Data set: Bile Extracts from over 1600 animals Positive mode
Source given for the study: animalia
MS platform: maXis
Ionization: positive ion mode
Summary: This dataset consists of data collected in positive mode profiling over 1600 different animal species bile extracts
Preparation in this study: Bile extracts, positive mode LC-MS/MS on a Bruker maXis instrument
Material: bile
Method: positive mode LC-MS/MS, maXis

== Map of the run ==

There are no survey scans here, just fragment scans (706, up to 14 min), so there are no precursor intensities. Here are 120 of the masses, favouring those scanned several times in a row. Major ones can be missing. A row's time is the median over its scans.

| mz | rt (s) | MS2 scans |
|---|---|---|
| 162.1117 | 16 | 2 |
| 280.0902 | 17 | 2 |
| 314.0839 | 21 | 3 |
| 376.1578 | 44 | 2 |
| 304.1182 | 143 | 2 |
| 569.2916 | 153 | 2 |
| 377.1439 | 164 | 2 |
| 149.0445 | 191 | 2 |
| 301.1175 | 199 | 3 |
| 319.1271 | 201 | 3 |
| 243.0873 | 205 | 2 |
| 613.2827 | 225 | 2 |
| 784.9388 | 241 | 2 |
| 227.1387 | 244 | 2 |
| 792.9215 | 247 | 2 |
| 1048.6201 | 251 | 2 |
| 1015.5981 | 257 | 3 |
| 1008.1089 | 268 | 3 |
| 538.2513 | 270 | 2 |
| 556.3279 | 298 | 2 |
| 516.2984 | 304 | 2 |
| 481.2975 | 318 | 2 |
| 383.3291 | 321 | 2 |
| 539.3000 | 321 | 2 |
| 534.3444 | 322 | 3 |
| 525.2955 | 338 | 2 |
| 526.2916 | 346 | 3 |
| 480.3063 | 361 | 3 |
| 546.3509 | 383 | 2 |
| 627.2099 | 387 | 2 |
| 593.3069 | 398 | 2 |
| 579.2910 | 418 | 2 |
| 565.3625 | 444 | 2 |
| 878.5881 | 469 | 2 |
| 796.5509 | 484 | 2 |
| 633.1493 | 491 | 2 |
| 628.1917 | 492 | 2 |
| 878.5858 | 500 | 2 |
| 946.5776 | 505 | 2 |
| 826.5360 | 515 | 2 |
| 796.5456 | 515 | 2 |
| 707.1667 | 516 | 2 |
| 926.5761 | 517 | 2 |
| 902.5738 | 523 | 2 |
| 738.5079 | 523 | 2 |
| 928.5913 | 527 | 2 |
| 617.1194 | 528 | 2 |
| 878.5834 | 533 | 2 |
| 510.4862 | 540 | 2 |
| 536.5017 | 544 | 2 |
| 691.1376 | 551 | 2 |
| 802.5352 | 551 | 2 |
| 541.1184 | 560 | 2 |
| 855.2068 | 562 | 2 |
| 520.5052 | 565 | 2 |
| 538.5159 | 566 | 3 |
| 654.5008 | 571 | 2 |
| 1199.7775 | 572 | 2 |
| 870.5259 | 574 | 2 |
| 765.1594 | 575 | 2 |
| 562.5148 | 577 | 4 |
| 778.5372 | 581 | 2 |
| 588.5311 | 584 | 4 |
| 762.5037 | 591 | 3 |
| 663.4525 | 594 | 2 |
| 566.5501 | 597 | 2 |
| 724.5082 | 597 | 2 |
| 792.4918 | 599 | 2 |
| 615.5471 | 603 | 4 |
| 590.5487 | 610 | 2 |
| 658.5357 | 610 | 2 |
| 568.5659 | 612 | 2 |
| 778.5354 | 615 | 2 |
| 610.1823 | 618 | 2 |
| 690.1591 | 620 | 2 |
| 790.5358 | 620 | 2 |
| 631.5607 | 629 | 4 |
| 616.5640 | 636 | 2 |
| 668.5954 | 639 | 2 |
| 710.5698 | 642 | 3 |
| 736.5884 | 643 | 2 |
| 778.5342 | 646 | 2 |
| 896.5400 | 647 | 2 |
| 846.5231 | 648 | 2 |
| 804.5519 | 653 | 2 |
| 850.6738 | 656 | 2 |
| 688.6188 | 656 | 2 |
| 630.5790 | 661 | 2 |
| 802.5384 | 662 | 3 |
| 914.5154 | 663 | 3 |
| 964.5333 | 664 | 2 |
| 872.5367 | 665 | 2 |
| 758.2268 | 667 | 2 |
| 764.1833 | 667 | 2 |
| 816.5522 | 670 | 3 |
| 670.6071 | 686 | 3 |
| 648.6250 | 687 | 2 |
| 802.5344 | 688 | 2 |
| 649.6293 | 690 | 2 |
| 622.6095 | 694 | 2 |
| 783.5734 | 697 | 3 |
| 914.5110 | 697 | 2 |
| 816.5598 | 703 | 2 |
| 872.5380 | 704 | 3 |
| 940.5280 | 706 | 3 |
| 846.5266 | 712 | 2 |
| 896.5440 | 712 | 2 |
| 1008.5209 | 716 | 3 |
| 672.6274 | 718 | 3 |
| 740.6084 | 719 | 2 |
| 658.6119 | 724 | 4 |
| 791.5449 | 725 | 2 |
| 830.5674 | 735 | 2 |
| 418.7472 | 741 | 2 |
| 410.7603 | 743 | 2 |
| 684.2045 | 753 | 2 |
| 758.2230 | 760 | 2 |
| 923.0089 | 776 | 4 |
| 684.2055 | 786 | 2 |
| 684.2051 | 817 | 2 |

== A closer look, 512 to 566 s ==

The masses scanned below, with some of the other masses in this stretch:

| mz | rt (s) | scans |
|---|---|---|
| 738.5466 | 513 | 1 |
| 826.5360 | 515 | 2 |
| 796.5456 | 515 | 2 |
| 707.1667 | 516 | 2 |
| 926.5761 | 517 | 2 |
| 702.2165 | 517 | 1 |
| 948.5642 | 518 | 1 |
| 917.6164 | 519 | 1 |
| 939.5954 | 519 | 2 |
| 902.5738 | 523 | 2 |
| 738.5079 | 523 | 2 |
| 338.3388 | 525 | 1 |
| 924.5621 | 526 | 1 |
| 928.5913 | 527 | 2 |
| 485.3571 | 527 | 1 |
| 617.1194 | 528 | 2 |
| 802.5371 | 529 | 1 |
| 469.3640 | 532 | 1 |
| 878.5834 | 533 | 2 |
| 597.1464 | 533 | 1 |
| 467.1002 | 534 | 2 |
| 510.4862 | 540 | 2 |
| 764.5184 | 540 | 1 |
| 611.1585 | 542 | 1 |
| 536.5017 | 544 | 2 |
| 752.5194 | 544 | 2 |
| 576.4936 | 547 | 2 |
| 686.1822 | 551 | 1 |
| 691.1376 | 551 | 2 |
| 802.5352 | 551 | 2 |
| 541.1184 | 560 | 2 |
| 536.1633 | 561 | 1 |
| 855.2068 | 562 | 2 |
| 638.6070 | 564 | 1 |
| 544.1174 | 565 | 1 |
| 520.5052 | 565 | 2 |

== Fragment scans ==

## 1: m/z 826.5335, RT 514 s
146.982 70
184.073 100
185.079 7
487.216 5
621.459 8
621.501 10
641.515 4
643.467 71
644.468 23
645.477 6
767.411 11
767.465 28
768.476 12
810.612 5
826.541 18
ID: Ion formula probably C48H77NO8P+. A better scan would help confirm this.
Peak assignments: 184.073 = C5H15NO4P+ | 185.079 = C9H13O4+ | 767.465 = C45H68O8P+ (C3H9N lost) | 826.541 = C48H77NO8P+ (precursor)

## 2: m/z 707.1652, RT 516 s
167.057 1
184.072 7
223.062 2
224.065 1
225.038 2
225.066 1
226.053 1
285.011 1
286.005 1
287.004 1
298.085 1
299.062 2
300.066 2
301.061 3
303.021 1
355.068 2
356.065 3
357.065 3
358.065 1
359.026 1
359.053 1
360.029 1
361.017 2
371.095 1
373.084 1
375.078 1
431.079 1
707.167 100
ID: Likely siloxane background ion. A better scan would help confirm this.

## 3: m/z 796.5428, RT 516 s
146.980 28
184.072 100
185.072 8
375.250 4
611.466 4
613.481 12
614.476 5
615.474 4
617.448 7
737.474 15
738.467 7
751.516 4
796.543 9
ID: Ion formula probably C42H80NNaO9P+.
Peak assignments: 737.474 = C39H71NaO9P+ (C3H9N lost) | 738.467 = C38H70NNaO9P+ (C4H10 lost) | 796.543 = C42H80NNaO9P+ (precursor)

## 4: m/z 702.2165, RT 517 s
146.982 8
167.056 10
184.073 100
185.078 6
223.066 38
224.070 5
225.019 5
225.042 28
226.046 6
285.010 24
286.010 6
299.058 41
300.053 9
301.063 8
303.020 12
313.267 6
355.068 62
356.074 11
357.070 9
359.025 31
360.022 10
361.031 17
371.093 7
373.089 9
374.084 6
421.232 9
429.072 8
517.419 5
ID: Likely siloxane background ion.

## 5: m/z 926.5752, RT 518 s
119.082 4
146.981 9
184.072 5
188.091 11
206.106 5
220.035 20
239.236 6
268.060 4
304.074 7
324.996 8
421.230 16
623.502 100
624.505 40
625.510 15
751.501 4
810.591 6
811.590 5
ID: [M+H]+ of C49H84NO13P; a weak lead is CCC=CCC=CCC=CCC=CCC=CCC=CCCC(=O)OC(COC(=O)CCCCCCCCCCCCCCC)COP(=O)(O)OCCNCC1(O)OCC(O)C(O)C1O or something close to it.
Peak assignments: 184.072 = C5H15NO4P+ | 188.091 = C8H14NO4+ | 220.035 = C7H11NO5P+ | 239.236 = C16H31O+ | 268.060 = C15H10NO4+

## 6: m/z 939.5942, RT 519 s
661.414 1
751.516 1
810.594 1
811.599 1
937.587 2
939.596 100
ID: Ion formula probably C49H89NaO13P+. A better scan would help confirm this.

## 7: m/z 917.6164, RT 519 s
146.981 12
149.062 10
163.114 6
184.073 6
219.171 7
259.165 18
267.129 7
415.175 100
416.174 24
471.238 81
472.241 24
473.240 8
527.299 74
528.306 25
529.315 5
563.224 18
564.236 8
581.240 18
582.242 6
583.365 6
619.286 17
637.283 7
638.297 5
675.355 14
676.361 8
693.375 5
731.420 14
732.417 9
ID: Tentatively CC(C)(C)c1cc(CCC(=O)OCC(CO)(COC(=O)CCc2cc(C(C)(C)C)c(O)c(C(C)(C)C)c2)COC(=O)CCc2cc(C(C)(C)C)c(O)c(C(C)(C)C)c2)cc(C(C)(C)C)c1O (C56H84O10, [M+H]+). A better scan would help confirm this.
Peak assignments: 415.175 = C23H27O7+ | 471.238 = C27H35O7+ | 527.299 = C31H43O7+ | 529.315 = C31H45O7+ | 563.224 = C32H35O9+ | 581.240 = C32H37O10+ | 583.365 = C35H51O7+ | 619.286 = C36H43O9+ | 675.355 = C40H51O9+ | 731.420 = C44H59O9+
Possible structures for C56H84O10 [M+H]+ (probability): CC(C)(C)c1cc(CCC(=O)OCC(CO)(COC(=O)CCc2cc(C(C)(C)C)c(O)c(C(C)(C)C)c2)COC(=O)CCc2cc(C(C)(C)C)c(O)c(C(C)(C)C)c2)cc(C(C)(C)C)c1O: 59% | none of these: 41%

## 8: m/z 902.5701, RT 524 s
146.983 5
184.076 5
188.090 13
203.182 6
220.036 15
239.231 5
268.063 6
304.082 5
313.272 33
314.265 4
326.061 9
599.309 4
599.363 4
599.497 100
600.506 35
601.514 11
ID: Likely formula C47H84NO13P ([M+H]+, ion C47H85NO13P+).
Peak assignments: 146.983 = C4H4O4P+ | 184.076 = C12H10NO+ | 188.090 = C8H14NO4+ | 220.036 = C7H11NO5P+ | 304.082 = C15H14NO6+ | 313.272 = C19H37O3+ | 600.506 = C35H71NO4P+
Possible structures for C47H84NO13P [M+H]+ (probability): CCCCCC=CCC=CCCCCCCCC(=O)OCC(COP(=O)(O)OCCNCC1(O)OCC(O)C(O)C1O)OC(=O)CCCCCCCC=CCC=CCCCCC (in silico): 22% | none of these: 78%

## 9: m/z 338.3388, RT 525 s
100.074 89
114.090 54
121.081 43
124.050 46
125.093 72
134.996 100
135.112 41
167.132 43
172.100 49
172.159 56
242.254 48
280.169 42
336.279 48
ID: Ion formula probably C22H44NO+. A better scan would help confirm this. Some main peaks are unassigned, so the spectrum may be mixed.

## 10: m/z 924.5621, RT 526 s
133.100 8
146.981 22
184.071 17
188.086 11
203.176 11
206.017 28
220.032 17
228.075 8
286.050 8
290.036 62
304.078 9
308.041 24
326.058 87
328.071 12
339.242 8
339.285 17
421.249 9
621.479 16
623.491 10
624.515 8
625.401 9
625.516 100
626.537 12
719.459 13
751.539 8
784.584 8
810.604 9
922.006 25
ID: Elutes with scan 8, and together they fit one molecule, C47H84NO13P, as [M+H]+ there and [M+Na]+ here. The ion is then C47H84NNaO13P+.
Peak assignments: 146.981 = C2H5NaO4P+ | 206.017 = C4H10NNaO5P+ | 228.075 = C8H16NNaO3P+ | 308.041 = C13H10NO8+ | 339.285 = C19H40NaO3+ | 810.604 = C46H84NO10+

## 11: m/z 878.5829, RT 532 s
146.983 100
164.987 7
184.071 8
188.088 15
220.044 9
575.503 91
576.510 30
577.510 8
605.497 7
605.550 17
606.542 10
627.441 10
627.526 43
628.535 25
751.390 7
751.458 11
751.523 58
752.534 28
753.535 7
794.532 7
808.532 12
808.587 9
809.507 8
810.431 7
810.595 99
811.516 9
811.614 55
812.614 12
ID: Ion formula probably C47H86NNaO10P+. Another ion of the same compound would help confirm this.
Peak assignments: 146.983 = C4H4O4P+ | 188.088 = C6H15NNaO4+ | 628.535 = C35H76NNaO4P+ | 751.458 = C39H69NaO10P+

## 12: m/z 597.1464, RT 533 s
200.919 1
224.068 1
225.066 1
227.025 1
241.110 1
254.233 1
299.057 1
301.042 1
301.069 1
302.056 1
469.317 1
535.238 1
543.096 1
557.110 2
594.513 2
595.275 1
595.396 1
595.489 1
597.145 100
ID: Likely siloxane background ion. A better scan would help confirm this.

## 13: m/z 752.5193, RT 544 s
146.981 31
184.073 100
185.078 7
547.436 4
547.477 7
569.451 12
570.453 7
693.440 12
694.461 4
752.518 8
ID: Ion formula probably C42H75NO8P+.
Peak assignments: 184.073 = C5H15NO4P+ | 547.436 = C34H59O5+

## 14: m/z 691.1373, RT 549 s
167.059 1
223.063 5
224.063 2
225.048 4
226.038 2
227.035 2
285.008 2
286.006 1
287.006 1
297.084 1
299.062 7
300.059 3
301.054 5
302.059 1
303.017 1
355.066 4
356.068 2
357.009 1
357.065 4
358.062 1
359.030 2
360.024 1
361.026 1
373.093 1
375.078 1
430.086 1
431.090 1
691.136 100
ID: Likely inorganic or metal-containing ion. A better scan would help confirm this.

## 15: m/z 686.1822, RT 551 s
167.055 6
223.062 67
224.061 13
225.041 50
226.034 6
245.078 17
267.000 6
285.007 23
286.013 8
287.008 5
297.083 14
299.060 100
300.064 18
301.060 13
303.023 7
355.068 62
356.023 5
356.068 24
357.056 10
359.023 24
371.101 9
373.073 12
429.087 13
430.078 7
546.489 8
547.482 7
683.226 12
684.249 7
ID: Likely siloxane background ion.

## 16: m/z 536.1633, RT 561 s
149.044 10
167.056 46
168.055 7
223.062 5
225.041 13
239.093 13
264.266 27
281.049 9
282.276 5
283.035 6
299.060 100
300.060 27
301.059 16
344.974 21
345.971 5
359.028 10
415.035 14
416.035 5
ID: Likely siloxane background ion.

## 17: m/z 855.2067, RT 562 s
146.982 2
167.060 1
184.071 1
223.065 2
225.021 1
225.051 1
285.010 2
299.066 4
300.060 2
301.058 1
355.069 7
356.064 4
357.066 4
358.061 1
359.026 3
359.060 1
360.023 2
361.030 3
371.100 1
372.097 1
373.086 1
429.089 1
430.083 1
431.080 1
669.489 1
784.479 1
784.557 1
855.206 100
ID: Ion formula probably C42H40NaO18+. A better scan would help confirm this.
Peak assignments: 225.051 = C12H10NaO3+ | 285.010 = C7H9O12+ | 299.066 = C18H12NaO3+ | 301.058 = C12H13O9+ | 359.026 = C13H11O12+ | 371.100 = C25H16NaO2+ | 855.206 = C42H40NaO18+ (precursor)

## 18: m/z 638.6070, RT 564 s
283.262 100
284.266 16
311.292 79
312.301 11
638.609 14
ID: Ion formula probably C40H80NO4+.
Peak assignments: 283.262 = C18H35O2+ | 311.292 = C20H39O2+ | 638.609 = C40H80NO4+ (precursor)

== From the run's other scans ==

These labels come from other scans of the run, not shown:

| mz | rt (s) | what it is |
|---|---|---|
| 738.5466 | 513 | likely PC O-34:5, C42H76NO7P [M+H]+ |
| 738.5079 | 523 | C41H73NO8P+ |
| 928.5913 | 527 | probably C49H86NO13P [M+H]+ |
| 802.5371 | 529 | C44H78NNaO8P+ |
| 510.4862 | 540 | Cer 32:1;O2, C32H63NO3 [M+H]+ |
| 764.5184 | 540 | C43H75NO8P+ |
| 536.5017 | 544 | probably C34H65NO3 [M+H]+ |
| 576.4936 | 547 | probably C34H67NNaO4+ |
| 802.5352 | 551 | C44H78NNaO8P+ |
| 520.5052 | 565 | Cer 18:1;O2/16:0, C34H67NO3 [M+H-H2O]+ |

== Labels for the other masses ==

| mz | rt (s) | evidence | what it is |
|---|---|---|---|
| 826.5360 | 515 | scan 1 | tentatively C48H77NO8P+ |
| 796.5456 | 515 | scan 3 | tentatively C42H80NNaO9P+ |
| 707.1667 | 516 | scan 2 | probably a siloxane background ion |
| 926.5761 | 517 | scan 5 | tentatively CCC=CCC=CCC=CCC=CCC=CCC=CCCC(=O)OC(COC(=O)CCCCCCCCCCCCCCC)COP(=O)(O)OCCNCC1(O)OCC(O)C(O)C1O or an isomer, C49H84NO13P [M+H]+ |
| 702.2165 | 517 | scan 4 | probably a siloxane background ion |
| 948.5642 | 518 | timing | probably [M+Na]+ of the molecule that gives 926.5761 (C49H84NO13P) |
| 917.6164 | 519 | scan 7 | tentatively CC(C)(C)c1cc(CCC(=O)OCC(CO)(COC(=O)CCc2cc(C(C)(C)C)c(O)c(C(C)(C)C)c2)COC(=O)CCc2cc(C(C)(C)C)c(O)c(C(C)(C)C)c2)cc(C(C)(C)C)c1O, C56H84O10 [M+H]+, usually a lab contaminant |
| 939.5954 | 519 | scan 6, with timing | tentatively C49H89NaO13P+, though it may just be [M+Na]+ of the molecule that gives 917.6164 (C56H84O10), usually a lab contaminant |
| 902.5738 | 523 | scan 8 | probably C47H84NO13P [M+H]+ |
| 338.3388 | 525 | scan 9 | tentatively C22H44NO+ (the spectrum may be mixed) |
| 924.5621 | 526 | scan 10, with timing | probably [M+Na]+ of the molecule that gives 902.5738 (C47H84NO13P) |
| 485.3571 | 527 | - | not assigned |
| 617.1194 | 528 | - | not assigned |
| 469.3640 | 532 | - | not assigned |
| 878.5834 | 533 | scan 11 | tentatively C47H86NNaO10P+ |
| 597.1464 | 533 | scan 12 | probably a siloxane background ion |
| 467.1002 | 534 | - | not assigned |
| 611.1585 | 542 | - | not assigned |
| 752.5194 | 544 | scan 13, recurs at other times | tentatively C42H75NO8P+ (perhaps background, or a peak's tail) |
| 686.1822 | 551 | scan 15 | probably a siloxane background ion |
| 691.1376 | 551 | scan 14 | probably an inorganic or metal-containing ion |
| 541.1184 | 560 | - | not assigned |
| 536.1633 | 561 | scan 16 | probably a siloxane background ion |
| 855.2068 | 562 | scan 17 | tentatively C42H40NaO18+ |
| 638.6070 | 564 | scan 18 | tentatively C40H80NO4+ |
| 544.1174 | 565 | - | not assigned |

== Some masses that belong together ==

- At 517 s, 2 masses probably come from one molecule, tentatively CCC=CCC=CCC=CCC=CCC=CCC=CCCC(=O)OC(COC(=O)CCCCCCCCCCCCCCC)COP(=O)(O)OCCNCC1(O)OCC(O)C(O)C1O or an isomer (C49H84NO13P): 926.5761 [M+H]+ and 948.5642 [M+Na]+.
- At 523 s, 2 masses probably come from one molecule, C47H84NO13P: 902.5738 [M+H]+ and 924.5621 [M+Na]+.